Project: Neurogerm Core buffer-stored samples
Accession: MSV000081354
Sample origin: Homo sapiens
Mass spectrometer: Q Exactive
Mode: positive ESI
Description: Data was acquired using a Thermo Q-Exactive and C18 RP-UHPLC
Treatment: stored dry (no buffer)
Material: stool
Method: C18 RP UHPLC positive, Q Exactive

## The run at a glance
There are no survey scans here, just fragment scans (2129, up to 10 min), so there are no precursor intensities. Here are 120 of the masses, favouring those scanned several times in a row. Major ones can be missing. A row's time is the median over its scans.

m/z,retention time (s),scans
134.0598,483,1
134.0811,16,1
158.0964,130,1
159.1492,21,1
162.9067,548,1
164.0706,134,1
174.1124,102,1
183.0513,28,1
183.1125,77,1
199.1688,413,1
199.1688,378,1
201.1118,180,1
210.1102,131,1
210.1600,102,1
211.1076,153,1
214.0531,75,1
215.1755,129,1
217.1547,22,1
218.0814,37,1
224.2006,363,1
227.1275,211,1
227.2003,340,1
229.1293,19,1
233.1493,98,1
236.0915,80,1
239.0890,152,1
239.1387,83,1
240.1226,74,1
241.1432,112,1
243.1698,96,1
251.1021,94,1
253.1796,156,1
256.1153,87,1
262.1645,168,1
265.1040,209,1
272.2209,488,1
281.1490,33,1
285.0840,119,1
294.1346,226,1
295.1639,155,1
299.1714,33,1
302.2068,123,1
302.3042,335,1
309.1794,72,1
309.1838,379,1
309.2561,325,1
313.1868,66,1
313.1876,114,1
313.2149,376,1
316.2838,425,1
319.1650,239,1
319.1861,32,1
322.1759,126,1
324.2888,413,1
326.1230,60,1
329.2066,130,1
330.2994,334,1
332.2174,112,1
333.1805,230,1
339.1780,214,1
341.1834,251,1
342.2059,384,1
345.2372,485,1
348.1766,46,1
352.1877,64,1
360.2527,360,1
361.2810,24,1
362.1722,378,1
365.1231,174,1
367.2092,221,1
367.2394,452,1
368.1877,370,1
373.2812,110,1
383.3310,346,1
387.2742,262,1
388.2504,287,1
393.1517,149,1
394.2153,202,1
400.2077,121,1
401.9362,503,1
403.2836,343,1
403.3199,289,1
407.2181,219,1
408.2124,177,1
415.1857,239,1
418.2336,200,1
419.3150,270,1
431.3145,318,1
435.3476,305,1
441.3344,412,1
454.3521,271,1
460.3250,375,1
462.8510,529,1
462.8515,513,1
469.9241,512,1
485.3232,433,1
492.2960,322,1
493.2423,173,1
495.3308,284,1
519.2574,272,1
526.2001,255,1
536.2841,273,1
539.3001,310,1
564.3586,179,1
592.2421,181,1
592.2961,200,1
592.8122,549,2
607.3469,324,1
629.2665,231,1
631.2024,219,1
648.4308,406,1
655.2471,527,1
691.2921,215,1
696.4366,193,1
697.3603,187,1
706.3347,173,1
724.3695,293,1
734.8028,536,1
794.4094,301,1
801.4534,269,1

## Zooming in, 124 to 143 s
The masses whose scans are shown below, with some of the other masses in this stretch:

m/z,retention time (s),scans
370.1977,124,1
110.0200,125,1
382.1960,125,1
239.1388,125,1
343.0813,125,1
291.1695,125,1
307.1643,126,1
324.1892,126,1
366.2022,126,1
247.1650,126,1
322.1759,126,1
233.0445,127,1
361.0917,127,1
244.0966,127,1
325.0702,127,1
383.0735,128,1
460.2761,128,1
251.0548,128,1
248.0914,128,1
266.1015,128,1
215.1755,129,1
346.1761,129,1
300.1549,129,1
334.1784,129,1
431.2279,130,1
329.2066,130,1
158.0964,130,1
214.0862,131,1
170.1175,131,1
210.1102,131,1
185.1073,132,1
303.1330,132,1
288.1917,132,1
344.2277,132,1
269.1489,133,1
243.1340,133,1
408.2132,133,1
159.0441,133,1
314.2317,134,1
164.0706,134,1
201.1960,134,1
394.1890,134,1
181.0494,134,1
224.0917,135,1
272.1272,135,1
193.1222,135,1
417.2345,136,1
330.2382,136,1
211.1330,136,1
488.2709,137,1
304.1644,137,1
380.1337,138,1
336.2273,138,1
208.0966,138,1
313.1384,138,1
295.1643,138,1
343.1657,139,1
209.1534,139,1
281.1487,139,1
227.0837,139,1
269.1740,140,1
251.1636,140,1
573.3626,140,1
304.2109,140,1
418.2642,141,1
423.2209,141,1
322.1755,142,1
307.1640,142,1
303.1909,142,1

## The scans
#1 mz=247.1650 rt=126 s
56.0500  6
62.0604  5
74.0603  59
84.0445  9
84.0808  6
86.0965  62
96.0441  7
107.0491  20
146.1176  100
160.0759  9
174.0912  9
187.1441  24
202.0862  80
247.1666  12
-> C11H23N2O4+; most likely C11H22N2O4 as [M+H]+. No structure assigned. Likely class: Carboxylic acids and derivatives.

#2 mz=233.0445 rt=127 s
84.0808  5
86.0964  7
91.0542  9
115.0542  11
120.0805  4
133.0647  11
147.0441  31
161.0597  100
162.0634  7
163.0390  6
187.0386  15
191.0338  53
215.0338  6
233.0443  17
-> Fragments: 191.0338 C10H7O4+, 161.0597 C10H9O2+. The ion is C12H9O5+.

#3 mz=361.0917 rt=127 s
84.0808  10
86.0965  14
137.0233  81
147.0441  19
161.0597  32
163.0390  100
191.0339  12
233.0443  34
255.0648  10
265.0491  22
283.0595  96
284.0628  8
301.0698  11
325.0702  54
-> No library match. No confident formula. Neutral losses: 2 H2O to 325.0702, C2H4O2 to 301.0698. Fragments with one fitting formula: 86.0965 C5H12N+, 84.0808 C5H10N+.

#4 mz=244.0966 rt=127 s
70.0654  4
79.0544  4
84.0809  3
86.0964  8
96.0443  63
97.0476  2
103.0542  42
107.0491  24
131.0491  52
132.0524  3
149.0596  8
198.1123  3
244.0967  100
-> Fragment formulas: 131.0491 C9H7O+, 103.0542 C8H7+, 96.0443 C5H6NO+. The ion is C14H14NO3+.

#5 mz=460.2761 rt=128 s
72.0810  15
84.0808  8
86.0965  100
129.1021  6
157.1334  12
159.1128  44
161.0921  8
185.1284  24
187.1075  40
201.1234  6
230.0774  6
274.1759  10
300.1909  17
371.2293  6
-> Peaks explained: 159.1128 C7H15N2O2+, 86.0965 C5H12N+. C20H38N5O7+; most likely C20H37N5O7 as [M+H]+. No structure assigned. Likely class: Carboxylic acids and derivatives.
Structure candidates for C20H37N5O7 [M+H]+, most likely first: 0.11 CCC(C)C(NC(=O)C(NC(=O)C(N)CO)C(C)C)C(=O)NC(C)C(=O)NC(C)C(=O)O (in silico) | 0.89 none of these

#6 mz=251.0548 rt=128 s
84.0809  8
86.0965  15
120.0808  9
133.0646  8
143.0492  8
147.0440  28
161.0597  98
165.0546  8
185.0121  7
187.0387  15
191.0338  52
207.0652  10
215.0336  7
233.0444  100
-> Peaks explained: 233.0444 C12H9O5+, 207.0652 C11H11O4+, 191.0338 C10H7O4+, 187.0387 C11H7O3+, 161.0597 C10H9O2+, 147.0440 C9H7O2+. Formula C12H10O6 ([M+H]+), rings plus double bonds: 8. No structure assigned.

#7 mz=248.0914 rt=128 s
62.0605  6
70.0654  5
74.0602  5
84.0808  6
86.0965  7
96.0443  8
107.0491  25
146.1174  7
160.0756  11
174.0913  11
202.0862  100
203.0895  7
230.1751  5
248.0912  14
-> Best ion formula, uncertain: C13H14NO4+.

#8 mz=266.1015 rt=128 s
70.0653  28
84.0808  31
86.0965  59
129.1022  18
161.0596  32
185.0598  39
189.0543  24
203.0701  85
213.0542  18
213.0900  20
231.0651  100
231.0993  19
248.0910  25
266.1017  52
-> Fragment formulas: 231.0651 C13H11O4+, 203.0701 C12H11O3+, 185.0598 C12H9O2+, 86.0965 C5H12N+. The ion is C13H16NO5+.

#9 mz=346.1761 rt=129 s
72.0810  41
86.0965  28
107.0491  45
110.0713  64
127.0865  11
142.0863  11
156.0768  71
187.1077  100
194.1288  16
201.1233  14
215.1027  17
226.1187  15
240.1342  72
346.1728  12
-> Fragment formulas: 240.1342 C11H18N3O3+, 187.1077 C8H15N2O3+, 156.0768 C6H10N3O2+. Best ion formula, uncertain: C18H24N3O4+.

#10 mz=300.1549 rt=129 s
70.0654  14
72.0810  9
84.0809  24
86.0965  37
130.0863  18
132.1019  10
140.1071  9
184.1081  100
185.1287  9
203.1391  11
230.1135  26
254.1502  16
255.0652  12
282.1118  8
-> Best ion formula, uncertain: C13H22N3O5+.

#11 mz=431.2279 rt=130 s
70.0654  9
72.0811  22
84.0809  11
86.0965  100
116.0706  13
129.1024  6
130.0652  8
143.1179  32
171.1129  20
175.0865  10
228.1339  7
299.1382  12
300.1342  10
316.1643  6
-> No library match. Tentative formulas, best first: C22H31N4O5+, score 0.32. Fragments with one fitting formula: 171.1129 C8H15N2O2+, 143.1179 C7H15N2O+, 116.0706 C5H10NO2+, 86.0965 C5H12N+, 72.0811 C4H10N+. Commonly read as 86.0965 (leucine or isoleucine immonium), though other structures fit.

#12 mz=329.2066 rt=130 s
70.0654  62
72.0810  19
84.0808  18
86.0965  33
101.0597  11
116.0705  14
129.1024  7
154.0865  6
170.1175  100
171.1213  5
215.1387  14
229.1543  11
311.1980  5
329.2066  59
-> C16H29N2O5+; most likely C16H28N2O5 as [M+H]+. No structure assigned. Likely class: Carboxylic acids and derivatives.

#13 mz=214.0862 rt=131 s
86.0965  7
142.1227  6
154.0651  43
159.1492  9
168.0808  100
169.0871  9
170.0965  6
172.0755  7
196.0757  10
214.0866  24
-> Fragment formulas: 196.0757 C13H10NO+, 172.0755 C11H10NO+, 168.0808 C12H10N+, 154.0651 C11H8N+. C13H12NO2+; most likely C13H11NO2 as [M+H]+. No structure assigned.
Structure candidates for C13H11NO2 [M+H]+, most likely first: 0.07 5-(1H-indol-3-yl)penta-2,4-dienoic acid, O=C(O)C=CC=Cc1c[nH]c2ccccc12 | 0.05 2-(3H-pyrrolo[1,2-a]indol-3-yl)acetic acid, O=C(O)CC1C=Cn2c1cc1ccccc12 | 0.88 none of these

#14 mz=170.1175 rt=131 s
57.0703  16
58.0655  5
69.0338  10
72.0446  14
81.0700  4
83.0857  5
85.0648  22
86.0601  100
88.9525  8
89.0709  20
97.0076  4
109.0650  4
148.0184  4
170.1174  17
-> Assigned product ions: 86.0601 C4H8NO+, 85.0648 C5H9O+, 72.0446 C3H6NO+, 69.0338 C4H5O+, 58.0655 C3H8N+, 57.0703 C4H9+. C9H16NO2+; most likely C9H15NO2 as [M+H]+. No structure assigned.
Structure candidates for C9H15NO2 [M+H]+, most likely first: 0.09 1-pentanoylpyrrolidin-2-one, CCCCC(=O)N1CCCC1=O | 0.07 N-(2-methylprop-2-enoyl)pentanamide, C=C(C)C(=O)NC(=O)CCCC | 0.07 1-(3-methylbutanoyl)pyrrolidin-2-one, CC(C)CC(=O)N1CCCC1=O | 0.05 C=C(C)C(=O)NC(=O)CC(C)C (in silico) | 0.72 none of these

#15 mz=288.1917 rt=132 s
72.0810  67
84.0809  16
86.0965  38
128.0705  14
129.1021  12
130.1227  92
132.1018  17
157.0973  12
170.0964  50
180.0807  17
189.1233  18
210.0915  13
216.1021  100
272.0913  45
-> C13H26N3O4+; most likely C13H25N3O4 as [M+H]+. No structure assigned. This scan alone may not settle the call.
Structure candidates for C13H25N3O4 [M+H]+, most likely first: 0.26 Val-Gly-Ile, CCC(C)C(NC(=O)CNC(=O)C(N)C(C)C)C(=O)O | 0.06 Val-Gly-Leu, CC(C)CC(NC(=O)CNC(=O)C(N)C(C)C)C(=O)O | 0.68 none of these

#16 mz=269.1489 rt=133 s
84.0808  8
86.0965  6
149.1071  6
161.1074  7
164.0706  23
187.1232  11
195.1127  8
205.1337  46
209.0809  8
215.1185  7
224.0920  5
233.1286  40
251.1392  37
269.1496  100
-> C13H21N2O4+; most likely C13H20N2O4 as [M+H]+. No structure assigned.

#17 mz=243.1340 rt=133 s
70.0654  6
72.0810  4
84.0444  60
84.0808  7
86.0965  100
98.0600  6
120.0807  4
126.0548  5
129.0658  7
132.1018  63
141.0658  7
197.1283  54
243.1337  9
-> The ion is C11H19N2O4+. Likely class: Carboxylic acids and derivatives.

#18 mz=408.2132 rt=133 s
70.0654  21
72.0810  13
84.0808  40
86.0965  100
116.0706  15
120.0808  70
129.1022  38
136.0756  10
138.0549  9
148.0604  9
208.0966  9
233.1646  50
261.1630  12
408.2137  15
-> C20H30N3O6+; most likely C20H29N3O6 as [M+H]+. No structure assigned. Likely class: Polypeptides.
Structure candidates for C20H29N3O6 [M+H]+, most likely first: 0.17 Ile-Phe-Glu, CCC(C)C(N)C(=O)NC(Cc1ccccc1)C(=O)NC(CCC(=O)O)C(=O)O | 0.12 Leu-Phe-Glu, CC(C)CC(N)C(=O)NC(Cc1ccccc1)C(=O)NC(CCC(=O)O)C(=O)O | 0.71 none of these

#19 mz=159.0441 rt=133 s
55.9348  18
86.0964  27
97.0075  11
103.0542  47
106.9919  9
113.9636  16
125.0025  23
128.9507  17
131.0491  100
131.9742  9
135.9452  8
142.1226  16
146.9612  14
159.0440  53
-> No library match. No confident formula. Neutral losses: CO to 131.0491. Fragments with one fitting formula: 103.0542 C8H7+.

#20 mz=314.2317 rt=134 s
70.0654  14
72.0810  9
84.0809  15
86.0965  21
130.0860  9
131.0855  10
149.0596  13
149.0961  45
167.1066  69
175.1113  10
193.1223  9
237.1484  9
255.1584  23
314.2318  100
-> Peaks explained: 255.1584 C14H23O4+, 167.1066 C10H15O2+, 149.0961 C10H13O+, 86.0965 C5H12N+. Best ion formula, uncertain: C17H32NO4+.

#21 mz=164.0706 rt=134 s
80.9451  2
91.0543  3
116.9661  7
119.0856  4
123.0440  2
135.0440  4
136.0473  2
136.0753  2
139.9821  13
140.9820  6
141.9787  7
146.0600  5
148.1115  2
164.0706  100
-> Fragments: 146.0600 C9H8NO+, 135.0440 C8H7O2+, 91.0543 C7H7+. Best ion formula, uncertain: C9H10NO2+. Possibly formed in the source.

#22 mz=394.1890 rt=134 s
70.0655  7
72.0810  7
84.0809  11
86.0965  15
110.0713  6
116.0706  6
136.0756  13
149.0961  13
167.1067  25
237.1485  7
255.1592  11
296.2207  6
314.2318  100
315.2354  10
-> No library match. Tentative formulas, best first: C17H32NO7S+, score 0.33. Neutral losses: SO3 to 314.2318. Fragments with one fitting formula: 149.0961 C10H13O+, 136.0756 C8H10NO+, 86.0965 C5H12N+, 84.0809 C5H10N+, 70.0655 C4H8N+. Commonly read as 86.0965 (leucine or isoleucine immonium), though other structures fit.

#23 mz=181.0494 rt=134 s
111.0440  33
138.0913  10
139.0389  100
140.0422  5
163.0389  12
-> The ion is C9H9O4+.

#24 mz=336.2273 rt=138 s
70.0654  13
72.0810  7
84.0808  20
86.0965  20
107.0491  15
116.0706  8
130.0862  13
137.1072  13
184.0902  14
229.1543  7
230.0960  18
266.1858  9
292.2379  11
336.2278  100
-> Best ion formula, uncertain: C18H30N3O3+. This ion alone may not settle the call.

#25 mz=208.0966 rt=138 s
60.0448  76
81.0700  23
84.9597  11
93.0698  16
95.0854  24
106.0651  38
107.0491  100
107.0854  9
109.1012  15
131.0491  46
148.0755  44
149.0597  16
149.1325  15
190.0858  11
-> The ion is C11H14NO3+.

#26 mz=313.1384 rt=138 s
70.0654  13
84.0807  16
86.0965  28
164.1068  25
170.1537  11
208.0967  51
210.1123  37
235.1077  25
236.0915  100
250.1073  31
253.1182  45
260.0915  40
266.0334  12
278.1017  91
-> Assigned ions: 278.1017 C14H16NO5+, 253.1182 C12H17N2O4+, 236.0915 C12H14NO4+, 208.0967 C11H14NO3+. Best ion formula, uncertain: C14H21N2O6+.

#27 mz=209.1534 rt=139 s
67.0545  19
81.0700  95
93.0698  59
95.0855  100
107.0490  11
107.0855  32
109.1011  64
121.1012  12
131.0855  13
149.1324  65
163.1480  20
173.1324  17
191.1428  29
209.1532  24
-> The ion is C13H21O2+.

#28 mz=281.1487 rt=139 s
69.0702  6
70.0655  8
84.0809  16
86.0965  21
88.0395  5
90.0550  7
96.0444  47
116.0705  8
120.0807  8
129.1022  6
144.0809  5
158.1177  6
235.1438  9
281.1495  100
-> Fragment formulas: 96.0444 C5H6NO+, 86.0965 C5H12N+, 84.0809 C5H10N+. C14H21N2O4+; most likely C14H20N2O4 as [M+H]+. No structure assigned. Likely class: Carboxylic acids and derivatives.
Structure candidates for C14H20N2O4 [M+H]+, most likely first: 0.19 3-methyl-2-(2-pyridin-3-yloxypropanoylamino)pentanoic acid, CCC(C)C(NC(=O)C(C)Oc1cccnc1)C(=O)O | 0.09 4-methyl-2-(2-pyridin-3-yloxypropanoylamino)pentanoic acid, CC(C)CC(NC(=O)C(C)Oc1cccnc1)C(=O)O | 0.72 none of these

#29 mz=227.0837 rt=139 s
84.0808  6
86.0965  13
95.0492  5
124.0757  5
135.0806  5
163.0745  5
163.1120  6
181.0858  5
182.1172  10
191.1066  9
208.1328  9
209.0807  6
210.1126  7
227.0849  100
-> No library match. No confident formula. Neutral losses: HCl to 191.1066. Fragments with one fitting formula: 163.1120 C11H15O+, 124.0757 C7H10NO+, 95.0492 C6H7O+, 86.0965 C5H12N+, 84.0808 C5H10N+. Commonly read as 86.0965 (leucine or isoleucine immonium), 84.0808 (lysine or pipecolate immonium), though other structures fit.

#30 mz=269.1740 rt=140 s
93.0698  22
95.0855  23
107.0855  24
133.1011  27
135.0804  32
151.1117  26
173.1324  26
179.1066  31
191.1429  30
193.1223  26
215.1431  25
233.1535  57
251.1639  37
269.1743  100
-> The ion is C15H25O4+.

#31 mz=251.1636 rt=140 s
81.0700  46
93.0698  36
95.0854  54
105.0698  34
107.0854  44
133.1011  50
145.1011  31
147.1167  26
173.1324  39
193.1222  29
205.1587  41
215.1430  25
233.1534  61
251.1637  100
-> The ion is C15H23O3+.

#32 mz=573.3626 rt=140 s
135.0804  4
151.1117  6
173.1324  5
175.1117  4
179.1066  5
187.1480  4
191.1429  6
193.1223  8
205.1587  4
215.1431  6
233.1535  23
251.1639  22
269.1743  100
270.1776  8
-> The ion is C30H53O10+.

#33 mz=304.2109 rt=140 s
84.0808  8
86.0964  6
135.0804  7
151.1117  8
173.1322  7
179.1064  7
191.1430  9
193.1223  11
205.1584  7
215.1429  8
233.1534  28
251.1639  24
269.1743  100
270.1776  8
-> Fragment formulas: 269.1743 C15H25O4+, 233.1534 C15H21O2+. C15H30NO5+; most likely C15H26O5 as [M+NH4]+. No structure assigned.

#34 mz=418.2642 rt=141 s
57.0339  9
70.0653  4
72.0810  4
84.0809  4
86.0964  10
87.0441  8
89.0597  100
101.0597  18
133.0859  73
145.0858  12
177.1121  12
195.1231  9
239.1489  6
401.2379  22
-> C17H40NO10+; most likely C17H36O10 as [M+NH4]+. No structure assigned. Likely class: Glycerolipids.
Structure candidates for C17H36O10 [M+NH4]+, most likely first: 0.08 OCCOCCOCCOCCOCCOCC(O)COCCOCCO (in silico) | 0.07 OCCOCCOCCOCCOCC(O)COCCOCCOCCO (in silico) | 0.85 none of these

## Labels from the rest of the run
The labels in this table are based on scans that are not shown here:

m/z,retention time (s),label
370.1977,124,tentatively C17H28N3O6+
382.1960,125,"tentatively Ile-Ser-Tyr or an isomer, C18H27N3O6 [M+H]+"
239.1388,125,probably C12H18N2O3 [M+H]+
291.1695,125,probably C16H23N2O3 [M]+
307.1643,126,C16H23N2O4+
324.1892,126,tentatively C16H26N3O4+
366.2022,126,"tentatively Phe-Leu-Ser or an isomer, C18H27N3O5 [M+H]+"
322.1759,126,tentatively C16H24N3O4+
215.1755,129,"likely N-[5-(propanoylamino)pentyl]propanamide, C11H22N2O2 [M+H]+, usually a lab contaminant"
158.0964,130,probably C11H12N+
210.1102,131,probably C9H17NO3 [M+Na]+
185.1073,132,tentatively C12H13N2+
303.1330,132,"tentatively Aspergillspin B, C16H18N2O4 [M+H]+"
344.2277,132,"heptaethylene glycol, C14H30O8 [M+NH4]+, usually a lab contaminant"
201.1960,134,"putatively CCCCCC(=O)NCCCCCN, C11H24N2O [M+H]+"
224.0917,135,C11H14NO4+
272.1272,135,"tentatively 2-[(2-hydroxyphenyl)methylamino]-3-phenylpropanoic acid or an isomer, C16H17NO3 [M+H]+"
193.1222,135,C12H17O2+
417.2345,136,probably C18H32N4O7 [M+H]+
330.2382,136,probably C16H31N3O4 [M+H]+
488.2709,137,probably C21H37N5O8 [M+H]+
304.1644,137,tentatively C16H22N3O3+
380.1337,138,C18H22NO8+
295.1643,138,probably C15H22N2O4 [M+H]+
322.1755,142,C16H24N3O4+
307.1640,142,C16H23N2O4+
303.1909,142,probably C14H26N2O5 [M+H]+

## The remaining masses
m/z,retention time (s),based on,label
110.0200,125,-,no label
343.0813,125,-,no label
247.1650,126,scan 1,probably C11H22N2O4 [M+H]+
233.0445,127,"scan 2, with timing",probably [M+H-H2O]+ of the molecule that gives 251.0548 (C12H10O6)
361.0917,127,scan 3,no label
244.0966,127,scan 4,C14H14NO3+
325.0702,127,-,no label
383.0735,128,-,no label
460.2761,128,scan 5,probably C20H37N5O7 [M+H]+
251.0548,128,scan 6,probably C12H10O6 [M+H]+
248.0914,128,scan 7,tentatively C13H14NO4+
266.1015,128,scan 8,C13H16NO5+
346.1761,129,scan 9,tentatively C18H24N3O4+
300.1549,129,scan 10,tentatively C13H22N3O5+
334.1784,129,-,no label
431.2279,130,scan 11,no label
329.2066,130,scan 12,probably C16H28N2O5 [M+H]+
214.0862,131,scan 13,probably C13H11NO2 [M+H]+
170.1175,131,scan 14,probably C9H15NO2 [M+H]+
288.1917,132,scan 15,probably C13H25N3O4 [M+H]+
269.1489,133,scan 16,probably C13H20N2O4 [M+H]+
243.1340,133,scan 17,C11H19N2O4+
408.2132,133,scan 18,probably C20H29N3O6 [M+H]+
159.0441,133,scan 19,no label
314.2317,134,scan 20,tentatively C17H32NO4+
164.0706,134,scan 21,tentatively C9H10NO2+
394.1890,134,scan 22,no label
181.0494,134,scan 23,C9H9O4+
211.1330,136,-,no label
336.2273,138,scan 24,tentatively C18H30N3O3+
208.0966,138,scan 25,C11H14NO3+
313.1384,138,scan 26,tentatively C14H21N2O6+
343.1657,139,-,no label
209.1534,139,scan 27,C13H21O2+
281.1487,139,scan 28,probably C14H20N2O4 [M+H]+
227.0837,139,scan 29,no label
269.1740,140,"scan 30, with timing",probably [M+H-H2O]+ of the molecule that gives 304.2109 (C15H26O5)
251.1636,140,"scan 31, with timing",probably [M+H-2H2O]+ of the molecule that gives 304.2109 (C15H26O5)
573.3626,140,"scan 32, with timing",probably [2M+H]+ of the molecule that gives 304.2109 (C15H26O5)
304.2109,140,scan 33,probably C15H26O5 [M+NH4]+
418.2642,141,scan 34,"probably C17H36O10 [M+NH4]+, in a PEG-type series, so probably a contaminant"
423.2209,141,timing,"probably [M+Na]+ of the molecule that gives 418.2642 (C17H36O10), in a PEG-type series, so probably a contaminant"

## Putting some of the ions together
- At 128 s, 2 masses probably come from one molecule, C12H10O6: 251.0548 [M+H]+ and 233.0445 [M+H-H2O]+.
- At 140 s, 4 masses probably come from one molecule, C15H26O5: 304.2109 [M+NH4]+, 269.1740 [M+H-H2O]+, 251.1636 [M+H-2H2O]+ and 573.3626 [2M+H]+.
- At 141 s, 2 masses probably come from one molecule, C17H36O10, in a PEG-type series, so probably a contaminant: 418.2642 [M+NH4]+ and 423.2209 [M+Na]+.